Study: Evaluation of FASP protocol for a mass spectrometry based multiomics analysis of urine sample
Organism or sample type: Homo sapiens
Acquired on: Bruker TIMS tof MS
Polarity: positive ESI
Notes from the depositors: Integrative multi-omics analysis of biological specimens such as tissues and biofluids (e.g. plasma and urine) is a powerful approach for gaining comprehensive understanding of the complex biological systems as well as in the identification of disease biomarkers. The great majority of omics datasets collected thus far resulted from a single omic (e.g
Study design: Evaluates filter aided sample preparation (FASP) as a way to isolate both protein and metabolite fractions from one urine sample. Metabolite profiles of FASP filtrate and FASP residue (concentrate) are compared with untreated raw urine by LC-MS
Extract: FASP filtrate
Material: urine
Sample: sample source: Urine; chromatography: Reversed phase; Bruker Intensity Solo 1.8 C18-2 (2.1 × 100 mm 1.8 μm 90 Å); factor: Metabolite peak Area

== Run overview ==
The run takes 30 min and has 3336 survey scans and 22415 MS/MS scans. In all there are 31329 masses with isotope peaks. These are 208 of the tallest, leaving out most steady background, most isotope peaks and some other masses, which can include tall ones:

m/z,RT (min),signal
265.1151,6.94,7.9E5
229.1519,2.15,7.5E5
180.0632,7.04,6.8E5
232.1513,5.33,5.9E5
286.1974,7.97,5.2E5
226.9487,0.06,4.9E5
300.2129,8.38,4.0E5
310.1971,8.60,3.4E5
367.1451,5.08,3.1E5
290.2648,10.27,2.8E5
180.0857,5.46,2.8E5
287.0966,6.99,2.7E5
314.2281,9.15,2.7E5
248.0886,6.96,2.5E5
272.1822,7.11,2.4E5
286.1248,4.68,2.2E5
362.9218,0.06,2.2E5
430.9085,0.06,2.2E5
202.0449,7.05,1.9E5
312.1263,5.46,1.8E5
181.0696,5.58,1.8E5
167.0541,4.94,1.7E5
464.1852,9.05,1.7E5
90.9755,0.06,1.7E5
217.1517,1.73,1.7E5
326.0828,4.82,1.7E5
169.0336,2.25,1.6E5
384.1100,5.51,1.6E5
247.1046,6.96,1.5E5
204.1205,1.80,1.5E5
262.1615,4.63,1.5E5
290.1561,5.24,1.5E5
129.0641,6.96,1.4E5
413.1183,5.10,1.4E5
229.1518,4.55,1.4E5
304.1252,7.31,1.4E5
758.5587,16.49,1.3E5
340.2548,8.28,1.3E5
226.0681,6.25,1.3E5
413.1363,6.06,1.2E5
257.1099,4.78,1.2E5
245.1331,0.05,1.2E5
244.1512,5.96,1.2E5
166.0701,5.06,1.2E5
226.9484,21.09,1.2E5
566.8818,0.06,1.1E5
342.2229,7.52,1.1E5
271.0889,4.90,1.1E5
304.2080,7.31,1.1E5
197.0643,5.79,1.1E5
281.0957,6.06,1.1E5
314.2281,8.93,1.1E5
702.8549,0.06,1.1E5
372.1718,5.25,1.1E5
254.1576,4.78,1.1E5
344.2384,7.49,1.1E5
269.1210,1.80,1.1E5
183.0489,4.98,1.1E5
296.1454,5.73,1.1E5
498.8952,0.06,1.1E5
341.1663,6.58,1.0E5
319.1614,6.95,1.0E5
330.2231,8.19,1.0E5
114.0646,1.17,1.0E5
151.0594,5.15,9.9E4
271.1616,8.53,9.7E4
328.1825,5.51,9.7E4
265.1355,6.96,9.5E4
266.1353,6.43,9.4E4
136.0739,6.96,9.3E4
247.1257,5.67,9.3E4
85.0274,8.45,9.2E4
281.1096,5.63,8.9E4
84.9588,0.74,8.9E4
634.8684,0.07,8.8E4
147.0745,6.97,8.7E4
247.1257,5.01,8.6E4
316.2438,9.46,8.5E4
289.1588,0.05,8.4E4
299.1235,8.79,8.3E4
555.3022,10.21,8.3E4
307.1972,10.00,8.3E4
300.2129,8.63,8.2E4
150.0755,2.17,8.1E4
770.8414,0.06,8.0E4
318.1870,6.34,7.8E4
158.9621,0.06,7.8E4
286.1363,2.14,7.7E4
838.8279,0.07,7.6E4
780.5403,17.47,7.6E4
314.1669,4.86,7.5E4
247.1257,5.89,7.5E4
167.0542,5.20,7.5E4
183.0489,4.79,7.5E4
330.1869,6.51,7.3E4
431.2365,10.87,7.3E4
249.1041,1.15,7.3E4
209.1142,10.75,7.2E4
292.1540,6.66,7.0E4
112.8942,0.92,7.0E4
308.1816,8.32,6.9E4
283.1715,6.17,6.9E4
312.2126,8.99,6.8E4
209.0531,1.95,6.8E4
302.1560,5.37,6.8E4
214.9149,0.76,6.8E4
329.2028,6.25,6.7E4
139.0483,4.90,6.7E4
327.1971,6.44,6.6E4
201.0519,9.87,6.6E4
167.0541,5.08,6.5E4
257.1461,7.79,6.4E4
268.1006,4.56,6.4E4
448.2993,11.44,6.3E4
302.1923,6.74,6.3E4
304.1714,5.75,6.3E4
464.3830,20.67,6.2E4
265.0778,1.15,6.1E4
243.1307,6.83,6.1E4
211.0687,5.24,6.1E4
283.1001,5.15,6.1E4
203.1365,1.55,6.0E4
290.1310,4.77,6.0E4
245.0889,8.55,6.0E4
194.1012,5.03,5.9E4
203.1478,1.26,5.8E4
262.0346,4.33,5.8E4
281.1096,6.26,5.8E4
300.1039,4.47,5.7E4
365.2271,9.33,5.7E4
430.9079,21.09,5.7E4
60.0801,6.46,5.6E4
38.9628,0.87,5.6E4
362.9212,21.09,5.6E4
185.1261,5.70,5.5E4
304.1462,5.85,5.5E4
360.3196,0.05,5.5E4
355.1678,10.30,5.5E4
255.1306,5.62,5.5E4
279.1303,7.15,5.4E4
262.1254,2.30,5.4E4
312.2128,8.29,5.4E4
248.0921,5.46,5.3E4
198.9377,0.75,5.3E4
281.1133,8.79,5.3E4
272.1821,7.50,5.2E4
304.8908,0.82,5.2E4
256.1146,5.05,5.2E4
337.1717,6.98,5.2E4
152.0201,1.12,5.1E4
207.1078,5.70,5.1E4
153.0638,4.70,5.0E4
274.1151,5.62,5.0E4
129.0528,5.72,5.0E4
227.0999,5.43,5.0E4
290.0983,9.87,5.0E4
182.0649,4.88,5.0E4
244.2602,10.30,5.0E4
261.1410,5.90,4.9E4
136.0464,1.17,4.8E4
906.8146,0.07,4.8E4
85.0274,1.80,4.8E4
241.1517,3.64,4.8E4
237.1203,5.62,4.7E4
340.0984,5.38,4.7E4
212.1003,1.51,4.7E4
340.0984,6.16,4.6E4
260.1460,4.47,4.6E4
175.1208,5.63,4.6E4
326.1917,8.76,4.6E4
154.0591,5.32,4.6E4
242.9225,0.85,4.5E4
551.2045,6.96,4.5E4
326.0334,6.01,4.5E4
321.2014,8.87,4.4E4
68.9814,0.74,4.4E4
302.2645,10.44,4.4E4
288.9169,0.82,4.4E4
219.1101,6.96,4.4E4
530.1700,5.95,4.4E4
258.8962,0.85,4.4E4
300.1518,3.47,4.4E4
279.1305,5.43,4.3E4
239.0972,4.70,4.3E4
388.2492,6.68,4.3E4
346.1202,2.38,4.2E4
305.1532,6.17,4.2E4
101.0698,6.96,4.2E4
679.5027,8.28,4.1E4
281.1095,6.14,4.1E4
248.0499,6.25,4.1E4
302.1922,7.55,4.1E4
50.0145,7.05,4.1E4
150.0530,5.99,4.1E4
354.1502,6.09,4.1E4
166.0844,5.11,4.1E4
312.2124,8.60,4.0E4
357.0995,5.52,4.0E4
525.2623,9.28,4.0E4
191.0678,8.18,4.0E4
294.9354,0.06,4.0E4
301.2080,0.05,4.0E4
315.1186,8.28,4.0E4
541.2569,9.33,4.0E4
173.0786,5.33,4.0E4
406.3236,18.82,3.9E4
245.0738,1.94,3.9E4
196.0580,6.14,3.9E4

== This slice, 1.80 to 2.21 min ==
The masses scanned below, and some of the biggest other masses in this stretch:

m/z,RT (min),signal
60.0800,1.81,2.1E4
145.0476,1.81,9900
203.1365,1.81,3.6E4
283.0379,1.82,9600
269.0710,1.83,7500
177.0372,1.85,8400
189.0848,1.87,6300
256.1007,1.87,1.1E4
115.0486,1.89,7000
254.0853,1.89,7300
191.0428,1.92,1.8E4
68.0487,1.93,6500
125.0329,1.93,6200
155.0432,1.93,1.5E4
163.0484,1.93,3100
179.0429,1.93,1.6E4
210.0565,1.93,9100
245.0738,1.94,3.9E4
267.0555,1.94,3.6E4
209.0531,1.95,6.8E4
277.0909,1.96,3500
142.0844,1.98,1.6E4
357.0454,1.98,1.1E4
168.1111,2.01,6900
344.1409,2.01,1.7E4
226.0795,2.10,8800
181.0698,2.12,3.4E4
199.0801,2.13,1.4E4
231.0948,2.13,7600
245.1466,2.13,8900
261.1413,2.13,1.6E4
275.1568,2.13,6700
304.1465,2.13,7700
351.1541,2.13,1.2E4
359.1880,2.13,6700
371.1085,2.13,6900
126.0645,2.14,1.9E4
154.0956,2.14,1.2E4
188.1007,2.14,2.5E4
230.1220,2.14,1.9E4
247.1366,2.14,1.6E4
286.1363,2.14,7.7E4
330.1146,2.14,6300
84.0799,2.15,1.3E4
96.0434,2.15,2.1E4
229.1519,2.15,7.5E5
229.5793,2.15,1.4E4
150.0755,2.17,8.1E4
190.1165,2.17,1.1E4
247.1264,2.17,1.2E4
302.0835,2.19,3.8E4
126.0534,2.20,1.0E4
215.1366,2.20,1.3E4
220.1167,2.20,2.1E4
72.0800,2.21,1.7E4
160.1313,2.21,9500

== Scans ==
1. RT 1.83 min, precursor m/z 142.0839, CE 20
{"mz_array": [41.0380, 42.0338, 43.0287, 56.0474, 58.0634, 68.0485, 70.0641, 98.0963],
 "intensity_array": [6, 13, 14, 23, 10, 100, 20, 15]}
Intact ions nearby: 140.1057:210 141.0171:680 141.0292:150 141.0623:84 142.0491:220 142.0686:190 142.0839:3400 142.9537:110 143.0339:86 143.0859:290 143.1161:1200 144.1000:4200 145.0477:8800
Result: C7H12NO2+; most likely C7H11NO2 as [M+H]+. No structure assigned.
Annotated peaks: 98.0963 C6H12N+ loss of CO2 | 70.0641 C4H8N+ loss of C3H4O2 | 68.0485 C4H6N+ loss of C3H6O2 | 58.0634 C3H8N+ loss of C4H4O2 | 56.0474 C3H6N+ loss of C4H6O2 | 42.0338 C2H4N+ | 41.0380 C3H5+

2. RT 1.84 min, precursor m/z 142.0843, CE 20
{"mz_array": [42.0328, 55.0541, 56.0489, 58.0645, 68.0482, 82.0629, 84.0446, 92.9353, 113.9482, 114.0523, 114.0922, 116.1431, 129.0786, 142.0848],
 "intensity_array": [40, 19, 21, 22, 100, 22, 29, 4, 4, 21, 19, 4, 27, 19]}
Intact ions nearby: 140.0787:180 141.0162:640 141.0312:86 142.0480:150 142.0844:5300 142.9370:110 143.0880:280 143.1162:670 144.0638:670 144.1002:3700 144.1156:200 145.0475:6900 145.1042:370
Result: Ion formula probably C7H12NO2+.
Annotated peaks: 142.0848 C7H12NO2+ precursor | 114.0922 C6H12NO+ loss of CO | 84.0446 C4H6NO+ loss of C3H6O | 82.0629 C5H8N+ loss of C2H4O2 | 68.0482 C4H6N+ loss of C3H6O2 | 58.0645 C3H8N+ loss of C4H4O2 | 56.0489 C3H6N+ loss of C4H6O2 | 55.0541 C4H7+ loss of C3H5NO2 | 42.0328 C2H4N+

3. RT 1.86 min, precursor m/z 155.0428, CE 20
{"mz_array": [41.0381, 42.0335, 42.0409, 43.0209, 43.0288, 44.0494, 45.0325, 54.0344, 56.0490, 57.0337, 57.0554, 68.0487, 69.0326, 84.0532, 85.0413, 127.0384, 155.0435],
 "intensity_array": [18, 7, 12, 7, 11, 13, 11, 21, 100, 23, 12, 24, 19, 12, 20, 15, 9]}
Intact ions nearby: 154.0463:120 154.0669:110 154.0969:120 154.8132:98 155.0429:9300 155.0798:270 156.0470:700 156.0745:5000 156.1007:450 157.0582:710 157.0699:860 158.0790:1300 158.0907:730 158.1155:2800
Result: The ion is C6H7N2O3+. A better scan would help confirm this.
Candidates for C6H6N2O3 [M+H]+, with the chance of each: Acipimox, Cc1cnc(C(=O)O)c[n+]1[O-] (0.11) | other (0.89)
Annotated peaks: 155.0435 C6H7N2O3+ precursor | 69.0326 C4H5O+ loss of C2H2N2O2 | 68.0487 C4H6N+ loss of C2HNO3 | 57.0337 C3H5O+ loss of C3H2N2O2 | 56.0490 C3H6N+ loss of C3HNO3 | 54.0344 C3H4N+ | 45.0325 C2H5O+ | 42.0335 C2H4N+ | 41.0381 C3H5+

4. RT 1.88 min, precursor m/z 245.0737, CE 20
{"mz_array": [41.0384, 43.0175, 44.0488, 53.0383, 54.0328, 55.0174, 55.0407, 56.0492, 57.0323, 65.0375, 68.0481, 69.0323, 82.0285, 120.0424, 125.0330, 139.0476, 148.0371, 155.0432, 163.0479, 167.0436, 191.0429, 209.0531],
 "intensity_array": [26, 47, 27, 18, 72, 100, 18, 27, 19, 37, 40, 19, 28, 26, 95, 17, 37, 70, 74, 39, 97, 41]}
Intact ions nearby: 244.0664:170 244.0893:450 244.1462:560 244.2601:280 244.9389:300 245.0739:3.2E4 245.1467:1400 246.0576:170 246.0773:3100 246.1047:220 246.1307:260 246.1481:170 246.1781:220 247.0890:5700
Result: C9H13N2O6+; most likely C9H12N2O6 as [M+H]+. No structure assigned.
Candidates for C9H12N2O6 [M+H]+, with the chance of each: Pseudouridine, O=c1[nH]cc(C2OC(CO)C(O)C2O)c(=O)[nH]1 (0.35) | 5-(3,4,5-trihydroxyoxan-2-yl)-1H-pyrimidine-2,4-dione, O=c1[nH]cc(C2OCC(O)C(O)C2O)c(=O)[nH]1 (0.07) | O=C1C=NC(C2OC(CO)C(O)C2O)C(=O)N1 (0.05) | O=C1N=NC=C1C1OC(CO)C(O)C(O)C1O (0.04) | O=c1cc(C2OC(CO)C(O)C2O)[nH]c(=O)[nH]1 (0.03) | other (0.46)
Annotated peaks: 209.0531 C9H9N2O4+ loss of 2 H2O | 191.0429 C9H7N2O3+ loss of 3 H2O | 167.0436 C7H7N2O3+ loss of C2H6O3 | 163.0479 C8H7N2O2+ | 155.0432 C6H7N2O3+ loss of C3H6O3 | 148.0371 C8H6NO2+ | 125.0330 C5H5N2O2+ | 120.0424 C7H6NO+ | 82.0285 C4H4NO+ | 69.0323 C4H5O+ | 68.0481 C4H6N+ | 65.0375 C5H5+ | 57.0323 C3H5O+ | 56.0492 C3H6N+ | 55.0174 C3H3O+ | 54.0328 C3H4N+ | 53.0383 C4H5+ | 44.0488 C2H6N+ | 43.0175 C2H3O+ | 41.0384 C3H5+

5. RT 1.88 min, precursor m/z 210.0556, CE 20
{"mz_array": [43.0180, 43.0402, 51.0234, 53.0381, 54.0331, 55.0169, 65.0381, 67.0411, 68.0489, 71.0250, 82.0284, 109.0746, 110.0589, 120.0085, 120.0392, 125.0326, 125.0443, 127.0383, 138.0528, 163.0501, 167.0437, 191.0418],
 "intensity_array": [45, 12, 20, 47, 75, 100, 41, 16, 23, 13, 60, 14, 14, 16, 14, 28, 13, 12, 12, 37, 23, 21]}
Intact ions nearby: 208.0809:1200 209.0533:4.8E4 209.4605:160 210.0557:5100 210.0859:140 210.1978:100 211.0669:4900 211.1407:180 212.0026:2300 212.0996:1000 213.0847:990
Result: By mass alone: 71.0250 C2H3N2O+, 55.0169 C3H3O+, 54.0331 C3H4N+, 51.0234 C4H3+, 43.0180 C2H3O+. Ranked ion formulas (unconfirmed): C10H12NO2S+, score 0.33; C10H9FNO3+, score 0.21; C13H8NO2+, score 0.14. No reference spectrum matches.

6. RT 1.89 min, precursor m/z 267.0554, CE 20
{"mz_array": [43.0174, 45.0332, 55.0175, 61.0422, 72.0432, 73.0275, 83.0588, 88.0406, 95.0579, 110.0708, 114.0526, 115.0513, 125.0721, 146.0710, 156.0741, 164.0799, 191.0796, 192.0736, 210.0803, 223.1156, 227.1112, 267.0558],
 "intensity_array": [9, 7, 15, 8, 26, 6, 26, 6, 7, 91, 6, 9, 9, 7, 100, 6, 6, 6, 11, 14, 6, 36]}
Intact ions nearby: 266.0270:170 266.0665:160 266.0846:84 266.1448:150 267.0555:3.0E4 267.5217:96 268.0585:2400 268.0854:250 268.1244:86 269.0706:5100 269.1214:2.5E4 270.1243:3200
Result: Elutes with scan 4, and together they fit one molecule, C9H12N2O6, as [M+H]+ there and [M+Na]+ here. The ion is then C9H12N2NaO6+.

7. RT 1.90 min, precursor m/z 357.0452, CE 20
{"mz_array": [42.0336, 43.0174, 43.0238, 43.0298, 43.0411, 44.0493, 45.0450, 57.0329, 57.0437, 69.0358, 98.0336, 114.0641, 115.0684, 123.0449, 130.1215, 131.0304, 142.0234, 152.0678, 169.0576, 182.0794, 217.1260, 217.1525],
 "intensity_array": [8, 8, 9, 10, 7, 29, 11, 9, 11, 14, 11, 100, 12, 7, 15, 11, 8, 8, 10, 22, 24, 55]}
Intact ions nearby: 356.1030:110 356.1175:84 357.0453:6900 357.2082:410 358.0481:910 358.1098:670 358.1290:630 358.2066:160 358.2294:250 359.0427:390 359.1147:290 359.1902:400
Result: By mass alone: 57.0437 C2H5N2+, 57.0329 C3H5O+, 44.0493 C2H6N+, 43.0174 C2H3O+, 42.0336 C2H4N+. No formula scored well. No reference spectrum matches.

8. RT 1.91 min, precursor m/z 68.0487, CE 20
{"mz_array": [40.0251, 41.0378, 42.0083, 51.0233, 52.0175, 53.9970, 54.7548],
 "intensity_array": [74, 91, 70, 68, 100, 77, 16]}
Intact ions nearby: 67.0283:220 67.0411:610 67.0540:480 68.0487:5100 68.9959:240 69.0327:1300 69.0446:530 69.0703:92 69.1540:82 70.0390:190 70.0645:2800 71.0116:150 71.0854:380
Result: Appears at about the same time as scan 1, whose fragments include this mass, so it may be a piece formed before the scan. Going by this scan only: Ion formula probably C4H6N+.
Candidates for C4H5N [M+H]+, with the chance of each: Pyrrole, c1cc[nH]c1 (0.20) | other (0.80)
Annotated peaks: 52.0175 C3H2N+ loss of CH4 | 51.0233 C4H3+ loss of NH3 | 41.0378 C3H5+ loss of HCN

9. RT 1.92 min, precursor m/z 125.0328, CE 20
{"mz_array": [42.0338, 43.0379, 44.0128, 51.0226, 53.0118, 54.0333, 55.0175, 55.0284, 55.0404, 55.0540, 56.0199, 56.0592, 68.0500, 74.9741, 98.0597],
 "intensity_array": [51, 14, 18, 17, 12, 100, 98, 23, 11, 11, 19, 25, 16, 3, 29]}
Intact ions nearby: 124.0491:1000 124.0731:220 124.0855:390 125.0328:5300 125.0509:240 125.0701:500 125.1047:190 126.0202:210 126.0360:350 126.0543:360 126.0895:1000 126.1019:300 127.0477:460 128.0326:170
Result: Appears at about the same time as scan 4, which has this ion among its fragments, so it may be a piece broken off in the ion source. From this scan alone: The ion is C5H5N2O2+.
Annotated peaks: 55.0284 C2H3N2+ loss of C3H2O2 | 55.0175 C3H3O+ loss of C2H2N2O | 54.0333 C3H4N+ loss of C2HNO2 | 53.0118 C2HN2+ loss of C3H4O2 | 51.0226 C4H3+ loss of CH2N2O2 | 44.0128 CH2NO+ loss of C4H3NO | 42.0338 C2H4N+ loss of C3HNO2

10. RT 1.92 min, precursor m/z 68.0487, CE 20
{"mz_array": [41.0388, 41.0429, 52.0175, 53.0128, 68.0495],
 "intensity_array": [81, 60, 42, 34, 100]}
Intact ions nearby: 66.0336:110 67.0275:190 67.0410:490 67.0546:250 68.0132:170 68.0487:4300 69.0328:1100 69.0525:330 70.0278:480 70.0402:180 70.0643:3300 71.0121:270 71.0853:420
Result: Appears at about the same time as scan 1, which has this ion among its fragments, so it may be a piece broken off in the ion source. Going by this scan only: Ion formula probably C4H6N+.
Candidates for C4H5N [M+H]+, with the chance of each: Pyrrole, c1cc[nH]c1 (0.17) | other (0.83)
Annotated peaks: 68.0495 C4H6N+ precursor | 52.0175 C3H2N+ loss of CH4 | 41.0388 C3H5+ loss of HCN

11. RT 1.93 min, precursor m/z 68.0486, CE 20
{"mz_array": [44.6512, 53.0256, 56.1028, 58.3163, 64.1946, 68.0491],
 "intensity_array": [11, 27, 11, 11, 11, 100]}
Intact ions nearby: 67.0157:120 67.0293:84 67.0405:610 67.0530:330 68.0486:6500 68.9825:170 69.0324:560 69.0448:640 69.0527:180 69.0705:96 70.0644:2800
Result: Elutes with scan 1, which has this ion among its fragments, so it may be a piece broken off in the ion source. From this scan alone: Ion formula probably C4H6N+. A better scan would help confirm this.

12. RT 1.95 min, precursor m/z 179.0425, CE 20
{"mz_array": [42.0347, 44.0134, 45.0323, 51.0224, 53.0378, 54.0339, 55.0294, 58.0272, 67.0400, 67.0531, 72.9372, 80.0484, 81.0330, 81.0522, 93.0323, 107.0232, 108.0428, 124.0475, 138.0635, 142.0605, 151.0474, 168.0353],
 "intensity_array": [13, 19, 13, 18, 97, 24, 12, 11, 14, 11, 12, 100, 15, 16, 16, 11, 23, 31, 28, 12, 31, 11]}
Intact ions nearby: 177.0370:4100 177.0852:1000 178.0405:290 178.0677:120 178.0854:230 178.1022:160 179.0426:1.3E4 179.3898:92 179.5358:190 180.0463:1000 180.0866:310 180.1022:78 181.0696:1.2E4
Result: C8H7N2O3+; most likely C8H6N2O3 as [M+H]+. No structure assigned. A better scan would help confirm this.
Candidates for C8H6N2O3 [M+H]+, with the chance of each: 5-(2-furanylmethylidene)imidazolidine-2,4-dione, O=C1NC(=O)C(=Cc2ccco2)N1 (0.09) | 6-methyl-5H-pyrrolo[3,4-c]pyridine-1,3,4-trione, Cc1cc2c(c(=O)[nH]1)C(=O)NC2=O (0.03) | other (0.88)
Annotated peaks: 108.0428 C6H6NO+ loss of C2HNO2 | 107.0232 C5H3N2O+ loss of C3H4O2 | 93.0323 C6H5O+ loss of C2H2N2O2 | 81.0330 C5H5O+ loss of C3H2N2O2 | 80.0484 C5H6N+ loss of C3HNO3 | 67.0531 C5H7+ | 58.0272 C2H4NO+ | 55.0294 C2H3N2+ | 54.0339 C3H4N+ | 53.0378 C4H5+ | 51.0224 C4H3+ | 44.0134 CH2NO+ | 42.0347 C2H4N+

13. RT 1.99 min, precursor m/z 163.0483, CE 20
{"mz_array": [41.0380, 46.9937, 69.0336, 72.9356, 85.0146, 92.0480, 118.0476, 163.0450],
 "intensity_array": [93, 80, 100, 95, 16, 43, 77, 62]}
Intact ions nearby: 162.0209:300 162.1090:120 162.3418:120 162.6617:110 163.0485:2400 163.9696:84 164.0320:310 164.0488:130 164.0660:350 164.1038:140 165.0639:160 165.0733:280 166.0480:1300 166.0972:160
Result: Comes out with scan 4, which has this ion among its fragments, so it may be a piece broken off in the ion source. From this scan alone: By mass alone: 41.0380 C3H5+. No formula scored well. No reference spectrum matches.

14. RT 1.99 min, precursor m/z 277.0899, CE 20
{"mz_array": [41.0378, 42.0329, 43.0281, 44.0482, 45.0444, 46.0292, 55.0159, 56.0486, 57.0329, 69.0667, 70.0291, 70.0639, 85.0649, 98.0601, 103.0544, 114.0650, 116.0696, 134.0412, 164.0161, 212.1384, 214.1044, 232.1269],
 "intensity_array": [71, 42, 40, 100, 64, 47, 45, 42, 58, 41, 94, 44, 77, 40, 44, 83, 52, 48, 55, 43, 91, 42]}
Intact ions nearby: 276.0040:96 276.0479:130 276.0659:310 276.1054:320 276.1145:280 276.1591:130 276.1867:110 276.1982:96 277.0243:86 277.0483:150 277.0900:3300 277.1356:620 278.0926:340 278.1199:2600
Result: By mass alone: 116.0696 C5H10NO2+, 70.0639 C4H8N+, 70.0291 C3H4NO+, 57.0329 C3H5O+, 56.0486 C3H6N+, 55.0159 C3H3O+, 44.0482 C2H6N+, 42.0329 C2H4N+, 41.0378 C3H5+. Often a marker: 70.0639 (proline immonium); isomers are possible. No formula scored well. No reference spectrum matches.

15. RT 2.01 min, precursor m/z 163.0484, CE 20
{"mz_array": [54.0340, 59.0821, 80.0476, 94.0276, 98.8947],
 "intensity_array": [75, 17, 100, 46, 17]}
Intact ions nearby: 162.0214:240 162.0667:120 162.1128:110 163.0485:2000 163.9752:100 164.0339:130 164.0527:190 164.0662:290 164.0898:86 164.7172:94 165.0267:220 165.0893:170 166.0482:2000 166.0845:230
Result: Appears at about the same time as scan 4, whose fragments include this mass, so it may be a piece formed before the scan. Without that clue: Ranked ion formulas (unconfirmed): C8H7N2O2+, score 0.79. The first would be C8H6N2O2 as [M+H]+. If C8H7N2O2+: assigned product ions: 94.0276 C5H4NO+, 80.0476 C5H6N+, 54.0340 C3H4N+. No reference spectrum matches.

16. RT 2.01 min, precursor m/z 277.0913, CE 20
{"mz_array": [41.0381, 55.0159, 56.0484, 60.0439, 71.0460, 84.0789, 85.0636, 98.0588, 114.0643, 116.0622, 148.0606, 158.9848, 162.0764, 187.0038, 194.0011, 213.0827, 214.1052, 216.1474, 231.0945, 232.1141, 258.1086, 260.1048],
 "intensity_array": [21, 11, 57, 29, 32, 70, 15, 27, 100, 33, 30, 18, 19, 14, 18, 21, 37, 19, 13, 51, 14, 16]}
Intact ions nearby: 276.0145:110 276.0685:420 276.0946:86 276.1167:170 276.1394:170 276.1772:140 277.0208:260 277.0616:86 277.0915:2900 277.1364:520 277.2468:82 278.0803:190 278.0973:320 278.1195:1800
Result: By mass alone: 84.0789 C5H10N+, 60.0439 C2H6NO+, 56.0484 C3H6N+, 55.0159 C3H3O+, 41.0381 C3H5+. Often a marker: 84.0789 (lysine or pipecolate immonium); isomers are possible. Ranked ion formulas (unconfirmed): C12H13N4O4+, score 0.25. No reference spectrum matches.

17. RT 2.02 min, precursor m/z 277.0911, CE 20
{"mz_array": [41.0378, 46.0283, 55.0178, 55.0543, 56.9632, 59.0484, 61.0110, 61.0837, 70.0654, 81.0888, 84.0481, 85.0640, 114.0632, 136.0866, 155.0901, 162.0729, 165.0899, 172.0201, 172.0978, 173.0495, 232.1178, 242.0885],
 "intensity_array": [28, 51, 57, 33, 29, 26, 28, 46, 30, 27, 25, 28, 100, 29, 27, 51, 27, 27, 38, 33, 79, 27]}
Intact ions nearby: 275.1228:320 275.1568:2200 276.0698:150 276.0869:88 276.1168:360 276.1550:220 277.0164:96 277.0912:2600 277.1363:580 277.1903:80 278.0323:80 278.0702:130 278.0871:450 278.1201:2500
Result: By mass alone: 70.0654 C4H8N+, 59.0484 C3H7O+, 55.0543 C4H7+, 55.0178 C3H3O+, 41.0378 C3H5+. Often a marker: 70.0654 (proline immonium); isomers are possible. No formula scored well. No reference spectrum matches.

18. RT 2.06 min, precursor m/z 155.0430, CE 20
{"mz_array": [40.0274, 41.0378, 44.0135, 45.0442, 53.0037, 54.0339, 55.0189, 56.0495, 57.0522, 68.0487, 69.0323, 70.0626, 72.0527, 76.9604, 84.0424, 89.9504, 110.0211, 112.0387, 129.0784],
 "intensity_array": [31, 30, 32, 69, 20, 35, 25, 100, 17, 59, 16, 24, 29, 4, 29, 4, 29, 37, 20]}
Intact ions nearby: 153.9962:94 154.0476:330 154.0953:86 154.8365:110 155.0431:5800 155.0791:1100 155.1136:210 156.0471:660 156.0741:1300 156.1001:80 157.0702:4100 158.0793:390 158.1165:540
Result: Comes out with scan 4, which has this ion among its fragments, so it may be a piece formed before the scan. From this scan alone: C6H7N2O3+; most likely C6H6N2O3 as [M+H]+. No structure assigned. A better scan would help confirm this.
Candidates for C6H6N2O3 [M+H]+, with the chance of each: Acipimox, Cc1cnc(C(=O)O)c[n+]1[O-] (0.26) | other (0.74)
Annotated peaks: 112.0387 C5H6NO2+ loss of HNCO | 84.0424 C4H6NO+ loss of C2HNO2 | 69.0323 C4H5O+ loss of C2H2N2O2 | 68.0487 C4H6N+ loss of C2HNO3 | 56.0495 C3H6N+ loss of C3HNO3 | 55.0189 C3H3O+ | 54.0339 C3H4N+ | 53.0037 C3HO+ | 44.0135 CH2NO+ | 41.0378 C3H5+

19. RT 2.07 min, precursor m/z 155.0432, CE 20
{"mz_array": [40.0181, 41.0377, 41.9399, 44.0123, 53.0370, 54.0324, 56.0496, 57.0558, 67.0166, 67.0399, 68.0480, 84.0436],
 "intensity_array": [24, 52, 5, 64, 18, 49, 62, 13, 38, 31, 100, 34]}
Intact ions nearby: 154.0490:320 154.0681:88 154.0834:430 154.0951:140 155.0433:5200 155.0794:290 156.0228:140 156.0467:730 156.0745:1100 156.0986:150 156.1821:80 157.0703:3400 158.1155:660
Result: Appears at about the same time as scan 4, which has this ion among its fragments, so it may be a piece formed before the scan. From this scan alone: C6H7N2O3+; most likely C6H6N2O3 as [M+H]+. No structure assigned. A better scan would help confirm this.
Candidates for C6H6N2O3 [M+H]+, with the chance of each: Acipimox, Cc1cnc(C(=O)O)c[n+]1[O-] (0.26) | other (0.74)
Annotated peaks: 84.0436 C4H6NO+ loss of C2HNO2 | 68.0480 C4H6N+ loss of C2HNO3 | 67.0166 C4H3O+ loss of C2H4N2O2 | 56.0496 C3H6N+ loss of C3HNO3 | 54.0324 C3H4N+ | 53.0370 C4H5+ | 44.0123 CH2NO+ | 41.0377 C3H5+ | 40.0181 C2H2N+

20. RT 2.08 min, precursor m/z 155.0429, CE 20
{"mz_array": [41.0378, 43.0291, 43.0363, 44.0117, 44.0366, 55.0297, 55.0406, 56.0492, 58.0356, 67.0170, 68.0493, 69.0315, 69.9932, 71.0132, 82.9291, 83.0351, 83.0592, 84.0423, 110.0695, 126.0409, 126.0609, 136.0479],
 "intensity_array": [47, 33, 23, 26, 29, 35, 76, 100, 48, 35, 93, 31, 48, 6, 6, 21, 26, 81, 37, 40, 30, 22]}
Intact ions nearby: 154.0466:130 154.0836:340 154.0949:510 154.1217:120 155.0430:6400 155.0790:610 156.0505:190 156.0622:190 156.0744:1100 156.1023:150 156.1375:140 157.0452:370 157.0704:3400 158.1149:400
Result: Appears at about the same time as scan 4, which has this ion among its fragments, so it may be a piece broken off in the ion source. Going by this scan only: By mass alone: 71.0132 C3H3O2+, 56.0492 C3H6N+, 55.0297 C2H3N2+, 41.0378 C3H5+. Ranked ion formulas (unconfirmed): C6H7N2O3+, score 0.33. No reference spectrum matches.

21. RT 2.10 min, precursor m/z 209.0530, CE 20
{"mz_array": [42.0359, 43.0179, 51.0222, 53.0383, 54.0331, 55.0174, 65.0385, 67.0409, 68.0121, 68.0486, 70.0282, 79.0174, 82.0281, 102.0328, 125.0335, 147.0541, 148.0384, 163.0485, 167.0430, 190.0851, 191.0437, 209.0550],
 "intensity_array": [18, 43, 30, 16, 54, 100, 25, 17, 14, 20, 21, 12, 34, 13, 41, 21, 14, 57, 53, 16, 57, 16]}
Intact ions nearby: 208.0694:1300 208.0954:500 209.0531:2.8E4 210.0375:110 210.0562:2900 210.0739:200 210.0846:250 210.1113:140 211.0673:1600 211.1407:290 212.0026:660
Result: This mass peaks at the same time as that of scan 4, and together they fit one molecule, C9H12N2O6, as [M+H]+ there and [M+H-2H2O]+ here. The ion is then C9H9N2O4+.
Annotated peaks: 209.0550 C9H9N2O4+ precursor | 191.0437 C9H7N2O3+ loss of H2O | 167.0430 C7H7N2O3+ loss of C2H2O | 163.0485 C8H7N2O2+ loss of CH2O2 | 148.0384 C8H6NO2+ loss of CH3NO2 | 147.0541 C8H7N2O+ loss of CH2O3 | 125.0335 C5H5N2O2+ loss of C4H4O2 | 102.0328 C7H4N+ | 82.0281 C4H4NO+ | 79.0174 C5H3O+ | 70.0282 C3H4NO+ | 68.0486 C4H6N+ | 68.0121 C3H2NO+ | 65.0385 C5H5+ | 55.0174 C3H3O+ | 54.0331 C3H4N+ | 53.0383 C4H5+ | 51.0222 C4H3+ | 43.0179 C2H3O+

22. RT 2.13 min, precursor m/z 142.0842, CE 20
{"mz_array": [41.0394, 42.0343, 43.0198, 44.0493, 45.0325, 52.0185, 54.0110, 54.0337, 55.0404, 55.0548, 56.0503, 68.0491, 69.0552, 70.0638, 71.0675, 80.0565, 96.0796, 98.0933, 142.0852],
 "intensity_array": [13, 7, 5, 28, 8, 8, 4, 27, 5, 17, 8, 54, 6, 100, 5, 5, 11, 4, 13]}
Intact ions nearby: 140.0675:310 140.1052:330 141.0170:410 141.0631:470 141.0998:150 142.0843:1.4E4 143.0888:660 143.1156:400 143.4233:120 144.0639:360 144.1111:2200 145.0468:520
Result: The ion is C7H12NO2+. Possibly formed in the source.
Annotated peaks: 142.0852 C7H12NO2+ precursor | 96.0796 C6H10N+ loss of CH2O2 | 70.0638 C4H8N+ loss of C3H4O2 | 68.0491 C4H6N+ loss of C3H6O2 | 56.0503 C3H6N+ loss of C4H6O2 | 55.0548 C4H7+ loss of C3H5NO2 | 54.0337 C3H4N+ loss of C4H8O2 | 52.0185 C3H2N+ loss of C4H10O2 | 45.0325 C2H5O+ loss of C5H7NO | 44.0493 C2H6N+ loss of C5H6O2 | 42.0343 C2H4N+ | 41.0394 C3H5+

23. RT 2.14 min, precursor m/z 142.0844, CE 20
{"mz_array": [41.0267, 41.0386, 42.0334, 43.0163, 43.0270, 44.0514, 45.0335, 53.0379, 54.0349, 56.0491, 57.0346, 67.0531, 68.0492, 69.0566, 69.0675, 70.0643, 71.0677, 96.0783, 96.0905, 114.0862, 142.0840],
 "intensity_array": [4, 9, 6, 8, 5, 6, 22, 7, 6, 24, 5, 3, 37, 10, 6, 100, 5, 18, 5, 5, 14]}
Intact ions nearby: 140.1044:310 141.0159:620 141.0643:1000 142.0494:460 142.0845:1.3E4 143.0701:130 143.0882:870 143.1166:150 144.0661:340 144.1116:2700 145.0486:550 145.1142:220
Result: The ion is C7H12NO2+.
Candidates for C7H12NO2 [M]+, with the chance of each: 1-ethylidenepyrrolidin-1-ium-2-carboxylic acid, CC=[N+]1CCCC1C(=O)O (0.19) | CC(C(=O)O)[N+]1=CCCC1 (in silico) (0.15) | other (0.66)
Annotated peaks: 142.0840 C7H12NO2+ precursor | 70.0643 C4H8N+ loss of C3H4O2 | 68.0492 C4H6N+ loss of C3H6O2 | 57.0346 C3H5O+ loss of C4H7NO | 56.0491 C3H6N+ loss of C4H6O2 | 54.0349 C3H4N+ loss of C4H8O2 | 53.0379 C4H5+ loss of C3H7NO2 | 45.0335 C2H5O+ loss of C5H7NO | 43.0163 C2H3O+ loss of C5H9NO | 42.0334 C2H4N+ | 41.0386 C3H5+

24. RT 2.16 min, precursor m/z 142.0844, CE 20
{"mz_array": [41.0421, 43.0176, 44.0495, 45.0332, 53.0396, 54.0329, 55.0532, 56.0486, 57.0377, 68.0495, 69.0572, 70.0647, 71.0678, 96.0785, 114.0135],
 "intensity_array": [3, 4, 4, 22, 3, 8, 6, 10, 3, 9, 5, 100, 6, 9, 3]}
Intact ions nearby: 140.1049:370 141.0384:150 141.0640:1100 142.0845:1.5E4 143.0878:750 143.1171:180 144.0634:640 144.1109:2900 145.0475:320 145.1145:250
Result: The ion is C7H12NO2+.
Candidates for C7H12NO2 [M]+, with the chance of each: 1-ethylidenepyrrolidin-1-ium-2-carboxylic acid, CC=[N+]1CCCC1C(=O)O (0.19) | CC(C(=O)O)[N+]1=CCCC1 (in silico) (0.15) | other (0.66)
Annotated peaks: 96.0785 C6H10N+ loss of CH2O2 | 70.0647 C4H8N+ loss of C3H4O2 | 68.0495 C4H6N+ loss of C3H6O2 | 56.0486 C3H6N+ loss of C4H6O2 | 55.0532 C4H7+ loss of C3H5NO2 | 54.0329 C3H4N+ loss of C4H8O2 | 45.0332 C2H5O+ loss of C5H7NO | 44.0495 C2H6N+ loss of C5H6O2

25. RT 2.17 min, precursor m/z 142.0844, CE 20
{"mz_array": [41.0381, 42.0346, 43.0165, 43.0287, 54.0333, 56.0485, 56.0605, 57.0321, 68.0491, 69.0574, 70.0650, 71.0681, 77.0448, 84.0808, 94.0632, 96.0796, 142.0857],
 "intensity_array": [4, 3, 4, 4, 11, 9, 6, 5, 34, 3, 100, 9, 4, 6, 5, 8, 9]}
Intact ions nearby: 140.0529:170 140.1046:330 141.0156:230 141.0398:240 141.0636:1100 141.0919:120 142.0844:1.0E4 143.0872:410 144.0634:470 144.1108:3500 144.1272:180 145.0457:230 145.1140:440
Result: The ion is C7H12NO2+.
Candidates for C7H12NO2 [M]+, with the chance of each: 1-ethylidenepyrrolidin-1-ium-2-carboxylic acid, CC=[N+]1CCCC1C(=O)O (0.19) | CC(C(=O)O)[N+]1=CCCC1 (in silico) (0.15) | other (0.66)
Annotated peaks: 142.0857 C7H12NO2+ precursor | 96.0796 C6H10N+ loss of CH2O2 | 94.0632 C6H8N+ loss of CH4O2 | 84.0808 C5H10N+ loss of C2H2O2 | 70.0650 C4H8N+ loss of C3H4O2 | 68.0491 C4H6N+ loss of C3H6O2 | 57.0321 C3H5O+ loss of C4H7NO | 56.0485 C3H6N+ loss of C4H6O2 | 54.0333 C3H4N+ loss of C4H8O2 | 41.0381 C3H5+

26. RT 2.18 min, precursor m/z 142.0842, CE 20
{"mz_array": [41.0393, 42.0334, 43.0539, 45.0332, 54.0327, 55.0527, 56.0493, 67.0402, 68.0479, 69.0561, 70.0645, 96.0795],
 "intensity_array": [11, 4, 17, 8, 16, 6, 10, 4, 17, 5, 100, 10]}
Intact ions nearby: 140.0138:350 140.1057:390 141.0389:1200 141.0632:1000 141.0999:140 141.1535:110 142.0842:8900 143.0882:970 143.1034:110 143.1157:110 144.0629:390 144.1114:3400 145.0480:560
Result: The ion is C7H12NO2+.
Candidates for C7H12NO2 [M]+, with the chance of each: 1-ethylidenepyrrolidin-1-ium-2-carboxylic acid, CC=[N+]1CCCC1C(=O)O (0.19) | CC(C(=O)O)[N+]1=CCCC1 (in silico) (0.15) | other (0.66)
Annotated peaks: 96.0795 C6H10N+ loss of CH2O2 | 70.0645 C4H8N+ loss of C3H4O2 | 68.0479 C4H6N+ loss of C3H6O2 | 56.0493 C3H6N+ loss of C4H6O2 | 55.0527 C4H7+ loss of C3H5NO2 | 54.0327 C3H4N+ loss of C4H8O2 | 45.0332 C2H5O+ loss of C5H7NO | 43.0539 C3H7+ loss of C4H5NO2 | 42.0334 C2H4N+ | 41.0393 C3H5+

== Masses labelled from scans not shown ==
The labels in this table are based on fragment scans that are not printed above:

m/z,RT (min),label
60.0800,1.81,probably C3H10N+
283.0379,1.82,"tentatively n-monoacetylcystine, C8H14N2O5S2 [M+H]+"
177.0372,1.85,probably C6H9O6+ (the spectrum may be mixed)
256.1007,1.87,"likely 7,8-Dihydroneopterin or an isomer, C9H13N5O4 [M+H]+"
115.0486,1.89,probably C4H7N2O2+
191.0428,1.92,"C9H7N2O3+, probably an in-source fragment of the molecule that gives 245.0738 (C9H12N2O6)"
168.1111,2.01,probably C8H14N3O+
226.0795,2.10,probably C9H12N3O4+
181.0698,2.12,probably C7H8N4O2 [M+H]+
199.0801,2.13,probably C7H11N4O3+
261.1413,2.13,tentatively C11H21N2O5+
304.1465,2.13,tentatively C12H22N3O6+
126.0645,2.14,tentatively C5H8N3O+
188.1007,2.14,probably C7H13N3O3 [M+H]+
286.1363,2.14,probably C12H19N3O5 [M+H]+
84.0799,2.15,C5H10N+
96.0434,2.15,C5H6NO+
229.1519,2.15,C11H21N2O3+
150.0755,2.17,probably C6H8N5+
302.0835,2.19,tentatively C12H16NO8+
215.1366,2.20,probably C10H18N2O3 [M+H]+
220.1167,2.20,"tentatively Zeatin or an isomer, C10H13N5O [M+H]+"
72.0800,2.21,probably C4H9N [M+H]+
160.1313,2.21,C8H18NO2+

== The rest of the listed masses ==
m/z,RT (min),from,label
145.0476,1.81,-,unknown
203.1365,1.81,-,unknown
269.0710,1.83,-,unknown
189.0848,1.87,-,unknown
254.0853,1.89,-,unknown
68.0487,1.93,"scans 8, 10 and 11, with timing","C4H6N+, probably an in-source fragment of the molecule that gives 245.0738 (C9H12N2O6)"
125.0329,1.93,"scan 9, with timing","C5H5N2O2+, probably an in-source fragment of the molecule that gives 245.0738 (C9H12N2O6)"
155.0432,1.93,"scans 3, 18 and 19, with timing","C6H7N2O3+, probably an in-source fragment of the molecule that gives 245.0738 (C9H12N2O6)"
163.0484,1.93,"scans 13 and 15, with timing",probably an in-source fragment of the molecule that gives 245.0738 (C9H12N2O6)
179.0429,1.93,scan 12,probably C8H6N2O3 [M+H]+
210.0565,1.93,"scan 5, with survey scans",probably an isotope peak of 209.0531
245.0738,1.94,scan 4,probably C9H12N2O6 [M+H]+
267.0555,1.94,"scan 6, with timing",probably [M+Na]+ of the molecule that gives 245.0738 (C9H12N2O6)
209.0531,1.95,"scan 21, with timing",probably [M+H-2H2O]+ of the molecule that gives 245.0738 (C9H12N2O6)
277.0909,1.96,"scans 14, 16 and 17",unknown
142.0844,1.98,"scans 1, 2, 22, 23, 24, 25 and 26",probably C7H11NO2 [M+H]+
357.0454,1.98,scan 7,unknown
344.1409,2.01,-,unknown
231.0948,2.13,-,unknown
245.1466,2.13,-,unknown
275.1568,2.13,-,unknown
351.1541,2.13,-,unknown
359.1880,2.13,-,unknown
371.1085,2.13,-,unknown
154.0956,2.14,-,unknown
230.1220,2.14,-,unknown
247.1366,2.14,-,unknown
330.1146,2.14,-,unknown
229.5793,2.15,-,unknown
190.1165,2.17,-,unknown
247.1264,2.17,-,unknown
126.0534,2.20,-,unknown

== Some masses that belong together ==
- At 1.94 min, 8 masses probably come from one molecule, C9H12N2O6: 245.0738 [M+H]+, 267.0555 [M+Na]+, 209.0531 [M+H-2H2O]+, 68.0487 fragment, 125.0329 fragment, 155.0432 fragment, 163.0484 fragment and 191.0428 fragment.